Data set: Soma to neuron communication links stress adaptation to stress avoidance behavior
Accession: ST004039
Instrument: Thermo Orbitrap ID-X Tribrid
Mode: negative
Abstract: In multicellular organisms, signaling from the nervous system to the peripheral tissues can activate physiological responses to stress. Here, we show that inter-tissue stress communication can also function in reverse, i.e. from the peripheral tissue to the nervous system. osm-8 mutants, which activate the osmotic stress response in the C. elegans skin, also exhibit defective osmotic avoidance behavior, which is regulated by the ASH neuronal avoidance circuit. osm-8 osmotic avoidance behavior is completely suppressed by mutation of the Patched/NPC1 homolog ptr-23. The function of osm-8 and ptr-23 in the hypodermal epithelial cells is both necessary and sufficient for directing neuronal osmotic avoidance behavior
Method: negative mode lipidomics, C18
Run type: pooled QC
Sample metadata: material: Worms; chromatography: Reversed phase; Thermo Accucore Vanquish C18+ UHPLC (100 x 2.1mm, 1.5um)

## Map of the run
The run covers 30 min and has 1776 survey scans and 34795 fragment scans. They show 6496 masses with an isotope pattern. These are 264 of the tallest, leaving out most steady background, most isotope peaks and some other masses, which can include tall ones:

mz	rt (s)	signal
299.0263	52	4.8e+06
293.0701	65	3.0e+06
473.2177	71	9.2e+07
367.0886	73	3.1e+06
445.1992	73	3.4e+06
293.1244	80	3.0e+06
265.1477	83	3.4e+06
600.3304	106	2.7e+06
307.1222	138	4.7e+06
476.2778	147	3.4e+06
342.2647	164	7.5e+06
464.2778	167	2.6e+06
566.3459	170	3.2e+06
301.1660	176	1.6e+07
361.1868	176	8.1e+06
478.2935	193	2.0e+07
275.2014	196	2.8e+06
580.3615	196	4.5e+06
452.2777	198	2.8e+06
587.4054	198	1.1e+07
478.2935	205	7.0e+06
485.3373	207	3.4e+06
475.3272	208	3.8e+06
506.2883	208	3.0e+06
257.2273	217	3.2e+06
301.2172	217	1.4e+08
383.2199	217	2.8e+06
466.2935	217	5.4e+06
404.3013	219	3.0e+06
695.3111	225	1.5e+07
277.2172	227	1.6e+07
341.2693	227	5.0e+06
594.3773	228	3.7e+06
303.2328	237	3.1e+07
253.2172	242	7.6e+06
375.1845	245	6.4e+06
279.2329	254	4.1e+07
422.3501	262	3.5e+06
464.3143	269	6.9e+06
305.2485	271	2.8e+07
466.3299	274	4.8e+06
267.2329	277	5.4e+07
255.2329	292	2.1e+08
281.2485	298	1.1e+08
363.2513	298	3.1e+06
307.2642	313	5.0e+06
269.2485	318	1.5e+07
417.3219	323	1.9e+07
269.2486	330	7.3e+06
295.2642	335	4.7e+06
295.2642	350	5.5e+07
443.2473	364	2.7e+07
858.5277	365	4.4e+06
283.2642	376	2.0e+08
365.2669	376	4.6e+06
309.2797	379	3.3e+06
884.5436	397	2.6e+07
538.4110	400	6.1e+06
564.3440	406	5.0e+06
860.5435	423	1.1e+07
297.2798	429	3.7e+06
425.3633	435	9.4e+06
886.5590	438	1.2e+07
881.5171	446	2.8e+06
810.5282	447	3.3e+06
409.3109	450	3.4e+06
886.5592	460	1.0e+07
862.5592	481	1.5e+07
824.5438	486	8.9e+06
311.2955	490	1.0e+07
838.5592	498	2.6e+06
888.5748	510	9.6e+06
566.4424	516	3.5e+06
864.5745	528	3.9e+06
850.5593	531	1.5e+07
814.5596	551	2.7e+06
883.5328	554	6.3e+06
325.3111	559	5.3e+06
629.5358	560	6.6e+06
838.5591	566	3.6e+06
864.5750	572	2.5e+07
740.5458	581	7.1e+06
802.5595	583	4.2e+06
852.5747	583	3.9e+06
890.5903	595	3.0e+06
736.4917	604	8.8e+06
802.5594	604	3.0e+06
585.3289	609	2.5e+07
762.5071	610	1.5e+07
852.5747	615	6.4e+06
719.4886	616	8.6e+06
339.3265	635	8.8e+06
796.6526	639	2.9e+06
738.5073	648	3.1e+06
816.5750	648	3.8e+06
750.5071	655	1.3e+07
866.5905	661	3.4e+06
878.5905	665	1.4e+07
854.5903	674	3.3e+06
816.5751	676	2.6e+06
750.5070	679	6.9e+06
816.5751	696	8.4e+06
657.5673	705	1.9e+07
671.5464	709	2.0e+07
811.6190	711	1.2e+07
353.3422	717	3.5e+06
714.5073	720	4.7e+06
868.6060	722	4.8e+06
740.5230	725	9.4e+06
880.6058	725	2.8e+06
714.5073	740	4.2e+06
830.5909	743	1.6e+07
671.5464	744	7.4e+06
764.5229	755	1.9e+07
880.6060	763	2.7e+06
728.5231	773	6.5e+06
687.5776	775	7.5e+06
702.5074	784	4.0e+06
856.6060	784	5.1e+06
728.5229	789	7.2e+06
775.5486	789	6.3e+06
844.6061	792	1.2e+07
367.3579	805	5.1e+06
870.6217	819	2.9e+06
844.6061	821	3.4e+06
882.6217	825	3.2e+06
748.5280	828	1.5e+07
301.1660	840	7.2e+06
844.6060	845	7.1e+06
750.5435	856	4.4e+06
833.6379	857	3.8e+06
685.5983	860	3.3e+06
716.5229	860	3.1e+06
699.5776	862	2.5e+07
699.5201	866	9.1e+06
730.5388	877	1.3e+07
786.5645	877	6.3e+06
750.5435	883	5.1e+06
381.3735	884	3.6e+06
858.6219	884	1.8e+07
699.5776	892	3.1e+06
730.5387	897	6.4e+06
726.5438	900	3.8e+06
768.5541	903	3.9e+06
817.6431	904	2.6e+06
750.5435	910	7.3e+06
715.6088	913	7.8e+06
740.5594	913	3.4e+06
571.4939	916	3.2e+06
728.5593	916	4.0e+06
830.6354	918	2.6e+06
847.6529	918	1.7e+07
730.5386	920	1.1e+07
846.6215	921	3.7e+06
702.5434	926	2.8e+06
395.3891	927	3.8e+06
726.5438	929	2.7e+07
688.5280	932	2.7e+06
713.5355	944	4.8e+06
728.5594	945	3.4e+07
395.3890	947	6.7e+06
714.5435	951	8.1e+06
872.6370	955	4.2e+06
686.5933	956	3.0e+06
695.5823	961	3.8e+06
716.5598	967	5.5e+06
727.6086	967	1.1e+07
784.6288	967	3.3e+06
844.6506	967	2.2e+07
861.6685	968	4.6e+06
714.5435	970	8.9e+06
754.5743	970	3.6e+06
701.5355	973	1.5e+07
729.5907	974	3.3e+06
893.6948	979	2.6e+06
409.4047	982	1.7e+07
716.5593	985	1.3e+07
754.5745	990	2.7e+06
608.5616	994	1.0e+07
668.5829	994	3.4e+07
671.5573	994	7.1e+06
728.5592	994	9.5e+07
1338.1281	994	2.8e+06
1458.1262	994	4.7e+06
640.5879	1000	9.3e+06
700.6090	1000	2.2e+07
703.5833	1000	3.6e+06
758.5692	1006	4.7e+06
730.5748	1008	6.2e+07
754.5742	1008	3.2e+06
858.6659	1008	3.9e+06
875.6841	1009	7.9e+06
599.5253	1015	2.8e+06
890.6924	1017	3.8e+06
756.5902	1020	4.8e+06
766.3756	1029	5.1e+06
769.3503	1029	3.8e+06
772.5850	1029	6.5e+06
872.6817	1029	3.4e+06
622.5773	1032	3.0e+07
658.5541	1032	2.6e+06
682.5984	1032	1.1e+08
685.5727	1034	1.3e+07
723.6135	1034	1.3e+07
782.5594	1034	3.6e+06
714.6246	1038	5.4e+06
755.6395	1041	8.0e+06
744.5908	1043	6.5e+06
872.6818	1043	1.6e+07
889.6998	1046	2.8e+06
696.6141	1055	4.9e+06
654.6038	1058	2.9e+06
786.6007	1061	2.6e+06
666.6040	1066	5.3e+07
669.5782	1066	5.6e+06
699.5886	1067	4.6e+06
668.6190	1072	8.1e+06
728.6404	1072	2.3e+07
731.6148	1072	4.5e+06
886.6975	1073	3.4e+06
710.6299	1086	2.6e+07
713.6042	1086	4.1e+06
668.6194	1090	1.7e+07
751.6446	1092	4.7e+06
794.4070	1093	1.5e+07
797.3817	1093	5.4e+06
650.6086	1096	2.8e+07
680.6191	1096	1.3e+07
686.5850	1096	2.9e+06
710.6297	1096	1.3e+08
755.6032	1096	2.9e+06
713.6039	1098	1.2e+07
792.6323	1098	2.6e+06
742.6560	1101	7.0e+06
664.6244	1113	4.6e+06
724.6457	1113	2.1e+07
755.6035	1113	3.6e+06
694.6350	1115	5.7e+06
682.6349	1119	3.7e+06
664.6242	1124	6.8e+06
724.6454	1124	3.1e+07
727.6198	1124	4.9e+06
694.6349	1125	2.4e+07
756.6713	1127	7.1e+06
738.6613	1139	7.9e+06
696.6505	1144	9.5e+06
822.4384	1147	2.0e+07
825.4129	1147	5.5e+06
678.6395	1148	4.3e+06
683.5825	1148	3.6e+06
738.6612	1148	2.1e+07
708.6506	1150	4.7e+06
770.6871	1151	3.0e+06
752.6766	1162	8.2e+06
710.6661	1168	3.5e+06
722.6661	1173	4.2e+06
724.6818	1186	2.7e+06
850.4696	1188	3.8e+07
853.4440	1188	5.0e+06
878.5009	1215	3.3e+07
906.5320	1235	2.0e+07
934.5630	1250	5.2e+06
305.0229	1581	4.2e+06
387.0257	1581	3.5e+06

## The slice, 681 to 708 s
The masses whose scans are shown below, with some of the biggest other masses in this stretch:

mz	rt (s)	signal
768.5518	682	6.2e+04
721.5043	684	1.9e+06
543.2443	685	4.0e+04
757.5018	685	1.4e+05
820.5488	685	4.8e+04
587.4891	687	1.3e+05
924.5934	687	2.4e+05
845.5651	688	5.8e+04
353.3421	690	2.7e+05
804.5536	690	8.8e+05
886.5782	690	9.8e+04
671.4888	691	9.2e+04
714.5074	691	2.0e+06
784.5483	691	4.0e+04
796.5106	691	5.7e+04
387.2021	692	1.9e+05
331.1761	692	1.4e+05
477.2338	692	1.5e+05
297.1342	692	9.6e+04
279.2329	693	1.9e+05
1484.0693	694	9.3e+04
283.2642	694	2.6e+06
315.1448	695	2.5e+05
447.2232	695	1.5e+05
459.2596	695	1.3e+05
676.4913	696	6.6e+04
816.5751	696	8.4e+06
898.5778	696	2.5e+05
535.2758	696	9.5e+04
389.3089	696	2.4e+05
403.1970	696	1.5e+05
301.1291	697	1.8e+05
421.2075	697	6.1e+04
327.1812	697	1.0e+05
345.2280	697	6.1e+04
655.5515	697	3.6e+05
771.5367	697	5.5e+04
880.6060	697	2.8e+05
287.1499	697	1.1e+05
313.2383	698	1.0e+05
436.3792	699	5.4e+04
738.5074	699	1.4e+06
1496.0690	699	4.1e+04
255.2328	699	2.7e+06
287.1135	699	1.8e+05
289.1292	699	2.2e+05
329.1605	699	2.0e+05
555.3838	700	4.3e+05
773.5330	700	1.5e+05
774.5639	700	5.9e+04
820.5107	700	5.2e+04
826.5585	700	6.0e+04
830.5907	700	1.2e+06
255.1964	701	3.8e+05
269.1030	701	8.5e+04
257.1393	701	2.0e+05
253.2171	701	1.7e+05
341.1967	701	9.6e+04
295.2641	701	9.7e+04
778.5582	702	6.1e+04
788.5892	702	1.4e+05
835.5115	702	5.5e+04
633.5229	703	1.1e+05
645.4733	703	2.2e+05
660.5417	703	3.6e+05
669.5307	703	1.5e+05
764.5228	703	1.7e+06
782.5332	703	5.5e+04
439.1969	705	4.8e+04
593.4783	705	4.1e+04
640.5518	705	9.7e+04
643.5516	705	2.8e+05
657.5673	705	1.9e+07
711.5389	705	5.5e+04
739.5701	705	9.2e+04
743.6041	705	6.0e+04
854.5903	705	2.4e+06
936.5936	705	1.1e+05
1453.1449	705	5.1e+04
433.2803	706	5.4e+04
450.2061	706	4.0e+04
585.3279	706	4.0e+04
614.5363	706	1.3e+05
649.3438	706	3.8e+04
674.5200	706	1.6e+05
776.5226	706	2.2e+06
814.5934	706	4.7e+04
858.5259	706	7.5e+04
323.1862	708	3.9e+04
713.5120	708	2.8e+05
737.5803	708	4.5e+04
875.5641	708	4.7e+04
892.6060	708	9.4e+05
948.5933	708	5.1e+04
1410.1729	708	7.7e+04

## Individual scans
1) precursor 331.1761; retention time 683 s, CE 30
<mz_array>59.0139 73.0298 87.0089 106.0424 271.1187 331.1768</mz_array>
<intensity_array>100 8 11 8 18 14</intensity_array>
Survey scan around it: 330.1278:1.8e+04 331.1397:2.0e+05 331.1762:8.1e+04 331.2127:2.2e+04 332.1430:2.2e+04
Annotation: Peaks explained: 271.1187 C13H19O6-, 87.0089 C3H3O3-, 73.0298 C3H5O2-, 59.0139 C2H3O2-. Composition C16H27O7-; not identified further.

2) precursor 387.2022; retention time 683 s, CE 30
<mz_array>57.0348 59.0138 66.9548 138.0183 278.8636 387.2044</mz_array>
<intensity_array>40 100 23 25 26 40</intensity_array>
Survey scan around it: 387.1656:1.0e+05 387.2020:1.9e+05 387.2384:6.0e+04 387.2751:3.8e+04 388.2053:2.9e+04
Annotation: Fragments: 59.0138 C2H3O2-, 57.0348 C3H5O-. Composition C19H31O8-; not identified further.

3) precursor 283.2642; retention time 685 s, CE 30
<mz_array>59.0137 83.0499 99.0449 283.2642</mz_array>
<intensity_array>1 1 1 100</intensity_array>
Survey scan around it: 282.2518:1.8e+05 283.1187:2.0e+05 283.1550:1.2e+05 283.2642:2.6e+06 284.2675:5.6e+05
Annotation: Composition C18H35O2-; not identified further. May be an in-source fragment.

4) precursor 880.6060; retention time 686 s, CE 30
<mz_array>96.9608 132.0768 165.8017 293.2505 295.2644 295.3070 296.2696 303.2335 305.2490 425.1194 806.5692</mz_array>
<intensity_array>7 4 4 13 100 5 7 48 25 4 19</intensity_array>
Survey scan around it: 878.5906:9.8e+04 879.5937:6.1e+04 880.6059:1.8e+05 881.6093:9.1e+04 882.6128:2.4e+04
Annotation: Peaks explained: 305.2490 C20H33O2-, 303.2335 C20H31O2-, 295.2644 C19H35O2-. PC 19:1_20:4, C47H84NO8P, [M+CH3COO]-; phosphatidylcholine by its class-specific fragments.

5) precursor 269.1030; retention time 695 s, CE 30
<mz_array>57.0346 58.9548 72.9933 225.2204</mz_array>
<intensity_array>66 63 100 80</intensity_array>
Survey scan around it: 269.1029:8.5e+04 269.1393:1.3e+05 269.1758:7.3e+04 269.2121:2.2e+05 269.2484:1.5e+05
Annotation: Assigned product ions: 72.9933 C2HO3-, 57.0346 C3H5O-. Tentative composition C13H17O6-. The spectrum may be mixed.
Ranked candidates for C12H16O4 [M+HCOO]-:
  0.18 benzyl (2R)-2,3-dihydroxy-3-methylbutanoate, CC(C)(O)C(O)C(=O)OCc1ccccc1
  0.82 none of these

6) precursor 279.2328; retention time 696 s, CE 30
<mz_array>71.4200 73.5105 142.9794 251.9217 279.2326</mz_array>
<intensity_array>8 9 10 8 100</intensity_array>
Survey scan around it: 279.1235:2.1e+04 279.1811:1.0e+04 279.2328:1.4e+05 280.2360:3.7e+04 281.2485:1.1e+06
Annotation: Tentative composition C18H31O2-. A better scan would help confirm this.

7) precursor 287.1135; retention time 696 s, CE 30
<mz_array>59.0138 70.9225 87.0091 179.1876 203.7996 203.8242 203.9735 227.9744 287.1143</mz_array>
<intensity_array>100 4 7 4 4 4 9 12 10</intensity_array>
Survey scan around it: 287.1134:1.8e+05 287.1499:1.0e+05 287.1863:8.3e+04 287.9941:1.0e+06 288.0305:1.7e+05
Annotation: Assigned product ions: 87.0091 C3H3O3-, 59.0138 C2H3O2-. Tentative composition C13H19O7-. The spectrum may be mixed.

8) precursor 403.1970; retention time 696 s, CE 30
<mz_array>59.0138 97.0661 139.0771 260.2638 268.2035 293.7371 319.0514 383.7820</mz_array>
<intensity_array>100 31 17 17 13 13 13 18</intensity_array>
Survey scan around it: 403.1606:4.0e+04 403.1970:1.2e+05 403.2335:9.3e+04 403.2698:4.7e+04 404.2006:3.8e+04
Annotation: Fragments: 139.0771 C8H11O2-, 97.0661 C6H9O-, 59.0138 C2H3O2-. Tentative composition C19H31O9-. The spectrum may be mixed.

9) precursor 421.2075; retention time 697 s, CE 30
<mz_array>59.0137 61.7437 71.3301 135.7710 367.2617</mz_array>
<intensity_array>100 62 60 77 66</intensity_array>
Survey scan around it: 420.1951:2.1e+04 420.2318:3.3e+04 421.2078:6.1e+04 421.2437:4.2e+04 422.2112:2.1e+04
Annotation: Tentative composition C19H33O10-. A better scan would help confirm this. Some main peaks are unassigned, so the spectrum may be mixed. The spectrum may be mixed.

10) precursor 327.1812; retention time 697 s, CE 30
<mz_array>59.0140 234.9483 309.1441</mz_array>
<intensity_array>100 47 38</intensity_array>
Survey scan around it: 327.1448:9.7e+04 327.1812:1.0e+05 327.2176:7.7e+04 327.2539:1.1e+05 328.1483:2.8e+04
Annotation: Tentative composition C17H27O6-. The spectrum may be mixed.

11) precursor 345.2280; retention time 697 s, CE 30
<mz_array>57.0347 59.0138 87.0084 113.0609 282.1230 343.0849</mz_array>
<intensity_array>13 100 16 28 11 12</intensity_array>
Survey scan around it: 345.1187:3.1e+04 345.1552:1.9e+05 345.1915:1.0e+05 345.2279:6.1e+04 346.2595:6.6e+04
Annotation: Peaks explained: 113.0609 C6H9O2-, 87.0084 C3H3O3-, 59.0138 C2H3O2-. Tentative composition C18H33O6-. The spectrum may be mixed.

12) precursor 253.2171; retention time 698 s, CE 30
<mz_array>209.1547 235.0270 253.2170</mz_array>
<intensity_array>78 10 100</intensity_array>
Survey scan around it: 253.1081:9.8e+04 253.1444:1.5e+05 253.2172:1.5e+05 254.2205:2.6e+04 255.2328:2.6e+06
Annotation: Composition C16H29O2-; not identified further. A better scan would help confirm this. The spectrum may be mixed.

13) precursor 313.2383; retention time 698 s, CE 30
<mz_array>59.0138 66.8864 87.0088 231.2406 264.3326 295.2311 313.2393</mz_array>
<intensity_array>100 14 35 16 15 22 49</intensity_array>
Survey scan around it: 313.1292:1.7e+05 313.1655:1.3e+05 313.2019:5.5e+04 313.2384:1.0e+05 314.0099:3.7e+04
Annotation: Composition C18H33O4-; not identified further. A better scan would help confirm this. The spectrum may be mixed.

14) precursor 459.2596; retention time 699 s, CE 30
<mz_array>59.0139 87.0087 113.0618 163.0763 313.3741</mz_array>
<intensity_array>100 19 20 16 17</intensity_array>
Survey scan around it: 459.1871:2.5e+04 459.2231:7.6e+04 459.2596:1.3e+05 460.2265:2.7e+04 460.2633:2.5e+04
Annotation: Tentative composition C23H39O9-. A better scan would help confirm this. The spectrum may be mixed.

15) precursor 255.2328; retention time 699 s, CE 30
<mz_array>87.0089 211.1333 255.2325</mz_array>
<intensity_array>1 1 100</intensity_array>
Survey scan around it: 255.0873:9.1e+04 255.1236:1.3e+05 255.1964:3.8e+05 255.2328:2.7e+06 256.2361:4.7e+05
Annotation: Tentative composition C16H31O2-. A better scan would help confirm this.

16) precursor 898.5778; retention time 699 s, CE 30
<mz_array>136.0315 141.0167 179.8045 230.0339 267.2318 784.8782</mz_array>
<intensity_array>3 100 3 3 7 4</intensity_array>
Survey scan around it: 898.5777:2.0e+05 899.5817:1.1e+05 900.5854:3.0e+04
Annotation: Tentative composition C46H86NNaO12P-. Another ion of the same compound would help confirm this.

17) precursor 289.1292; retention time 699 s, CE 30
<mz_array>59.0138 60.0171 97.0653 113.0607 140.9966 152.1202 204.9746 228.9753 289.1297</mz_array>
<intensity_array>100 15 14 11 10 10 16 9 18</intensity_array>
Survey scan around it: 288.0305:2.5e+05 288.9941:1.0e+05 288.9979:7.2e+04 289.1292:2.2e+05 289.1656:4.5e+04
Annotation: Fragments: 113.0607 C6H9O2-, 97.0653 C6H9O-, 59.0138 C2H3O2-. Tentative composition C13H21O7-. The spectrum may be mixed.

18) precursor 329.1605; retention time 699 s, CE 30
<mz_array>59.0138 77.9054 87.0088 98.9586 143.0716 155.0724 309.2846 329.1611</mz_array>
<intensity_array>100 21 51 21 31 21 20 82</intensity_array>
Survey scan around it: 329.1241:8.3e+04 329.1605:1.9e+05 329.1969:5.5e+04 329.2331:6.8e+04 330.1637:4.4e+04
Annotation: Tentative composition C16H25O7-. A better scan would help confirm this. The spectrum may be mixed.

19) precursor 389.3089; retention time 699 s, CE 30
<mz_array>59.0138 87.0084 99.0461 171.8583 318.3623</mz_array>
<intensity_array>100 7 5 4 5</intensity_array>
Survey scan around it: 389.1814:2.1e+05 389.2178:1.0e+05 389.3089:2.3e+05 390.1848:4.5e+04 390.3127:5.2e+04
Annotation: Formula candidates: C22H45O3S-, score 0.33. The spectrum may be mixed.

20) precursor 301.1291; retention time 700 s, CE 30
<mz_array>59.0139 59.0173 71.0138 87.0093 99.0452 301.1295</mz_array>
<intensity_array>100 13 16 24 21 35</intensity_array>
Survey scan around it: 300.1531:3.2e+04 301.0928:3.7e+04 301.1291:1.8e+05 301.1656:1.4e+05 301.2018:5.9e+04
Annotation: Assigned ions: 99.0452 C5H7O2-, 87.0093 C3H3O3-, 59.0139 C2H3O2-. Tentative composition C14H21O7-. The spectrum may be mixed.

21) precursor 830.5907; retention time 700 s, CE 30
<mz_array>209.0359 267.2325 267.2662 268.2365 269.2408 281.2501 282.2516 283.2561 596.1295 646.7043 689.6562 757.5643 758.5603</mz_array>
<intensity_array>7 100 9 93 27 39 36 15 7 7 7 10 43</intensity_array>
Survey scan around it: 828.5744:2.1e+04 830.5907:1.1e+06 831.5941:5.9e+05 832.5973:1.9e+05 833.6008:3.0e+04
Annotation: Composition C45H85NO10P-; not identified further.

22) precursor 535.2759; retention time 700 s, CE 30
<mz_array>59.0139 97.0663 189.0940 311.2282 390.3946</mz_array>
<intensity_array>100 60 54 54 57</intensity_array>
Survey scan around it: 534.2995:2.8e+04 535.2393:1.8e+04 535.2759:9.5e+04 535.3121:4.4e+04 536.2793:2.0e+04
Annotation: Tentative composition C25H43O12-. Another ion of the same compound would help confirm this.

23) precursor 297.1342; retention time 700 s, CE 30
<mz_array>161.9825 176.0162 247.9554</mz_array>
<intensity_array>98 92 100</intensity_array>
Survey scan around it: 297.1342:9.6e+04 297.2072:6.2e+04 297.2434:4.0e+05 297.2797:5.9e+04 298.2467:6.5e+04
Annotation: Tentative composition C15H21O6-. A better scan would help confirm this. The spectrum may be mixed.

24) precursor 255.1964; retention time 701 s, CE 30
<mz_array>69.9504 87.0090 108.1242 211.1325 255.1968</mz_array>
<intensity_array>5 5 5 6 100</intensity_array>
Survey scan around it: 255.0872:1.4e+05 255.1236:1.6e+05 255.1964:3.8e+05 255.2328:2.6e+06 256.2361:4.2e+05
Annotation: Tentative composition C15H27O3-. The spectrum may be mixed.

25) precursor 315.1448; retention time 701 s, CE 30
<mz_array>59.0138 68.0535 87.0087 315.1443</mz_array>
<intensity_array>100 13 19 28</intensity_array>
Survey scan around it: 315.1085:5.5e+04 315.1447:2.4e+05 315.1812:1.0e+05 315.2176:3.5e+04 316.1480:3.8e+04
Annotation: Assigned product ions: 87.0087 C3H3O3-, 59.0138 C2H3O2-. Tentative composition C15H23O7-.

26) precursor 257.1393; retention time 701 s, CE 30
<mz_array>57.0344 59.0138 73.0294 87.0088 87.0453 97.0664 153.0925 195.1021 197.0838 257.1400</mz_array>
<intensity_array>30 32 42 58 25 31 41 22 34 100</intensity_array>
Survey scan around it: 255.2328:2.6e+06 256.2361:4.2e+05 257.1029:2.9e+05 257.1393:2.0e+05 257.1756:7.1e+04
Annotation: Peaks explained: 153.0925 C9H13O2-, 87.0088 C3H3O3-, 73.0294 C3H5O2-, 59.0138 C2H3O2-. Tentative composition C13H21O5-. The spectrum may be mixed.

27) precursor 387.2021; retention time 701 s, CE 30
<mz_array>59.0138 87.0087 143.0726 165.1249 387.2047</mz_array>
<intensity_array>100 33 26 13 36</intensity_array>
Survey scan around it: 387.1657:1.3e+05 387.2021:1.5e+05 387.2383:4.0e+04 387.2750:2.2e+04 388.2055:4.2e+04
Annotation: Peaks explained: 87.0087 C3H3O3-, 59.0138 C2H3O2-. Tentative composition C19H31O8-. The spectrum may be mixed.

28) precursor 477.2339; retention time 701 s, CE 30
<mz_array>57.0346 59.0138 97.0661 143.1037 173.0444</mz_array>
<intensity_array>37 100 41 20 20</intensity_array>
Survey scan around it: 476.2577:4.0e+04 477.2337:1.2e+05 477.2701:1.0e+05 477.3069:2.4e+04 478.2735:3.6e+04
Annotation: Fragment formulas: 97.0661 C6H9O-, 59.0138 C2H3O2-. Tentative composition C22H37O11-. The spectrum may be mixed.

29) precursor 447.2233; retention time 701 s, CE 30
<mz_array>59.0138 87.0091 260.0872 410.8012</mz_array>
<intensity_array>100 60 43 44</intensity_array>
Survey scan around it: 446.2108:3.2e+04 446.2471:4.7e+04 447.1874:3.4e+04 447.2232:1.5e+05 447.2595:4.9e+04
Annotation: Fragment formulas: 87.0091 C3H3O3-, 59.0138 C2H3O2-. Tentative composition C21H35O10-.

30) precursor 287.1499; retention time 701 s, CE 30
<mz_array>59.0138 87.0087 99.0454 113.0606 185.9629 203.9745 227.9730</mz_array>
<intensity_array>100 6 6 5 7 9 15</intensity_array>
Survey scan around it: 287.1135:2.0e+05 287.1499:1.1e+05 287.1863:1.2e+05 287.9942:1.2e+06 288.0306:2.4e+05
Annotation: Fragments: 87.0087 C3H3O3-, 59.0138 C2H3O2-. Tentative composition C14H23O6-. The spectrum may be mixed.

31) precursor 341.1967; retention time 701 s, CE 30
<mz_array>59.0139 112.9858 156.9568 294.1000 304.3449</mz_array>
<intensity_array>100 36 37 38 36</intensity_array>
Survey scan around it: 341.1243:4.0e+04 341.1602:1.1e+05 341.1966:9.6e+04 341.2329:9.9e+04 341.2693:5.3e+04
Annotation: Composition C18H29O6-; not identified further. A better scan would help confirm this. The spectrum may be mixed.

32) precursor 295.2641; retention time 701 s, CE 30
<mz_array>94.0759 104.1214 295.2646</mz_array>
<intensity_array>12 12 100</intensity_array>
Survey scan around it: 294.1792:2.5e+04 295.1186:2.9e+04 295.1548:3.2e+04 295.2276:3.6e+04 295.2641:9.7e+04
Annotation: Tentative composition C19H35O2-. A better scan would help confirm this. The spectrum may be mixed.

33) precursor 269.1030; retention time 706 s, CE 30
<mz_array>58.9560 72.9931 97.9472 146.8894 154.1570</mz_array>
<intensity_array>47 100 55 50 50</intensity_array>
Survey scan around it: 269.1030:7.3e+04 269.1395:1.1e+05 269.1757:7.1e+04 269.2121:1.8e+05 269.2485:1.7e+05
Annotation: Tentative composition C13H17O6-. A better scan would help confirm this. The spectrum may be mixed.

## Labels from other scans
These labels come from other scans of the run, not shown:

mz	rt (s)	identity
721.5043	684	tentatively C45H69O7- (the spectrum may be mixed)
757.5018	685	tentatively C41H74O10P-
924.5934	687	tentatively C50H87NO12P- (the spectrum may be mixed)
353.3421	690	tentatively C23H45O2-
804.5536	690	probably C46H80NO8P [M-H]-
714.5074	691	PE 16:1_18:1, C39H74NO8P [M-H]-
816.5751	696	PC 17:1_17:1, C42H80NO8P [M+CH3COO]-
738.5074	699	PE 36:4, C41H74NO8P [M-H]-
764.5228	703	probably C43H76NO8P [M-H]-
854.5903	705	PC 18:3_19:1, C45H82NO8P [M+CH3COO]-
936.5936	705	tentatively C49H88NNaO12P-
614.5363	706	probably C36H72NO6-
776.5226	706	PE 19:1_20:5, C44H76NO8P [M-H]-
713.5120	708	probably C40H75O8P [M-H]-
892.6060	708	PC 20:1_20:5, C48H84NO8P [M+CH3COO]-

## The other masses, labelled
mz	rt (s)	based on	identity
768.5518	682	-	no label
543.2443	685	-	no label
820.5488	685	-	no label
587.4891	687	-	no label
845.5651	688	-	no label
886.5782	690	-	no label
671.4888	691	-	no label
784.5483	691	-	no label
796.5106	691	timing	probably [M-H+CH3COONa]- of the molecule that gives 714.5074 (PE 16:1_18:1)
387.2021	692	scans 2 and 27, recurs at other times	C19H31O8- (perhaps background, or a peak's tail)
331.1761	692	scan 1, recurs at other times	C16H27O7- (perhaps background, or a peak's tail)
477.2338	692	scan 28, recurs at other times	tentatively C22H37O11- (the spectrum may be mixed) (perhaps background, or a peak's tail)
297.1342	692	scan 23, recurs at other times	tentatively C15H21O6- (the spectrum may be mixed) (perhaps background, or a peak's tail)
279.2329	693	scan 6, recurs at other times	tentatively C18H31O2- (perhaps background, or a peak's tail)
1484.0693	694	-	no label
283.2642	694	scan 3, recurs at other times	C18H35O2- (perhaps background, or a peak's tail)
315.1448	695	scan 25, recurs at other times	tentatively C15H23O7- (perhaps background, or a peak's tail)
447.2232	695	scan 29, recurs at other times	tentatively C21H35O10- (perhaps background, or a peak's tail)
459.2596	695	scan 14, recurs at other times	tentatively C23H39O9- (the spectrum may be mixed) (perhaps background, or a peak's tail)
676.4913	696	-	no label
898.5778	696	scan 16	tentatively C46H86NNaO12P-
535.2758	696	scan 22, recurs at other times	tentatively C25H43O12- (perhaps background, or a peak's tail)
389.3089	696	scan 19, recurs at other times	no label (perhaps background, or a peak's tail)
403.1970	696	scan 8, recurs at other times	tentatively C19H31O9- (the spectrum may be mixed) (perhaps background, or a peak's tail)
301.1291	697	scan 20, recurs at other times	tentatively C14H21O7- (the spectrum may be mixed) (perhaps background, or a peak's tail)
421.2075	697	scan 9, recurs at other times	tentatively C19H33O10- (the spectrum may be mixed) (perhaps background, or a peak's tail)
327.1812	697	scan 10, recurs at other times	tentatively C17H27O6- (the spectrum may be mixed) (perhaps background, or a peak's tail)
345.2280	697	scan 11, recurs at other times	tentatively C18H33O6- (the spectrum may be mixed) (perhaps background, or a peak's tail)
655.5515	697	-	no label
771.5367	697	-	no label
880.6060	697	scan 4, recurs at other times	PC 19:1_20:4, C47H84NO8P [M+CH3COO]- (perhaps background, or a peak's tail)
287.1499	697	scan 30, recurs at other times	tentatively C14H23O6- (the spectrum may be mixed) (perhaps background, or a peak's tail)
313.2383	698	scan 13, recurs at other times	probably C18H33O4- (the spectrum may be mixed) (perhaps background, or a peak's tail)
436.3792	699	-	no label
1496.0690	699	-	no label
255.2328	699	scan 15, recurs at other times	tentatively C16H31O2- (perhaps background, or a peak's tail)
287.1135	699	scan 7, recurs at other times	tentatively C13H19O7- (the spectrum may be mixed) (perhaps background, or a peak's tail)
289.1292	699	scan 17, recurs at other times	tentatively C13H21O7- (the spectrum may be mixed) (perhaps background, or a peak's tail)
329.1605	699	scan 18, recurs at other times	tentatively C16H25O7- (the spectrum may be mixed) (perhaps background, or a peak's tail)
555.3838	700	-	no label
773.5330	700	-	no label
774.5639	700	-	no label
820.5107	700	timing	probably [M-H+CH3COONa]- of the molecule that gives 738.5074 (PE 36:4)
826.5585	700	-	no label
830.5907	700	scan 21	probably C45H85NO10P-
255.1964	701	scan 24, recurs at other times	tentatively C15H27O3- (the spectrum may be mixed) (perhaps background, or a peak's tail)
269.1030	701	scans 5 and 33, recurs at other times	tentatively C13H17O6- (the spectrum may be mixed) (perhaps background, or a peak's tail)
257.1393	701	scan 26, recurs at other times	tentatively C13H21O5- (the spectrum may be mixed) (perhaps background, or a peak's tail)
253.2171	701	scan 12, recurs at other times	probably C16H29O2- (the spectrum may be mixed) (perhaps background, or a peak's tail)
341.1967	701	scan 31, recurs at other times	probably C18H29O6- (the spectrum may be mixed) (perhaps background, or a peak's tail)
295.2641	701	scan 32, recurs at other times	tentatively C19H35O2- (the spectrum may be mixed) (perhaps background, or a peak's tail)
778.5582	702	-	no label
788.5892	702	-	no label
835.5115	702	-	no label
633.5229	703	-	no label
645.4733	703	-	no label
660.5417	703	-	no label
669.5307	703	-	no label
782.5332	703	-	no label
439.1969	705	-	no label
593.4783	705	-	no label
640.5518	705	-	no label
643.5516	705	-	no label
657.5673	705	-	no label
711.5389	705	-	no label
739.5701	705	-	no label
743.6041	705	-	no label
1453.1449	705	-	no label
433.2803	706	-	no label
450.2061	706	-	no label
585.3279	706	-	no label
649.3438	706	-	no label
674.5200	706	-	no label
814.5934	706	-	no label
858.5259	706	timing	probably [M-H+CH3COONa]- of the molecule that gives 776.5226 (PE 19:1_20:5)
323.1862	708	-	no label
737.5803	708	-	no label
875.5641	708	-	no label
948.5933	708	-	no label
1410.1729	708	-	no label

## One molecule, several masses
- At 691 s, 2 masses probably come from one molecule, PE 16:1_18:1 (C39H74NO8P): 714.5074 [M-H]- and 796.5106 [M-H+CH3COONa]-.
- At 699 s, 2 masses probably come from one molecule, PE 36:4 (C41H74NO8P): 738.5074 [M-H]- and 820.5107 [M-H+CH3COONa]-.
- At 706 s, 2 masses probably come from one molecule, PE 19:1_20:5 (C44H76NO8P): 776.5226 [M-H]- and 858.5259 [M-H+CH3COONa]-.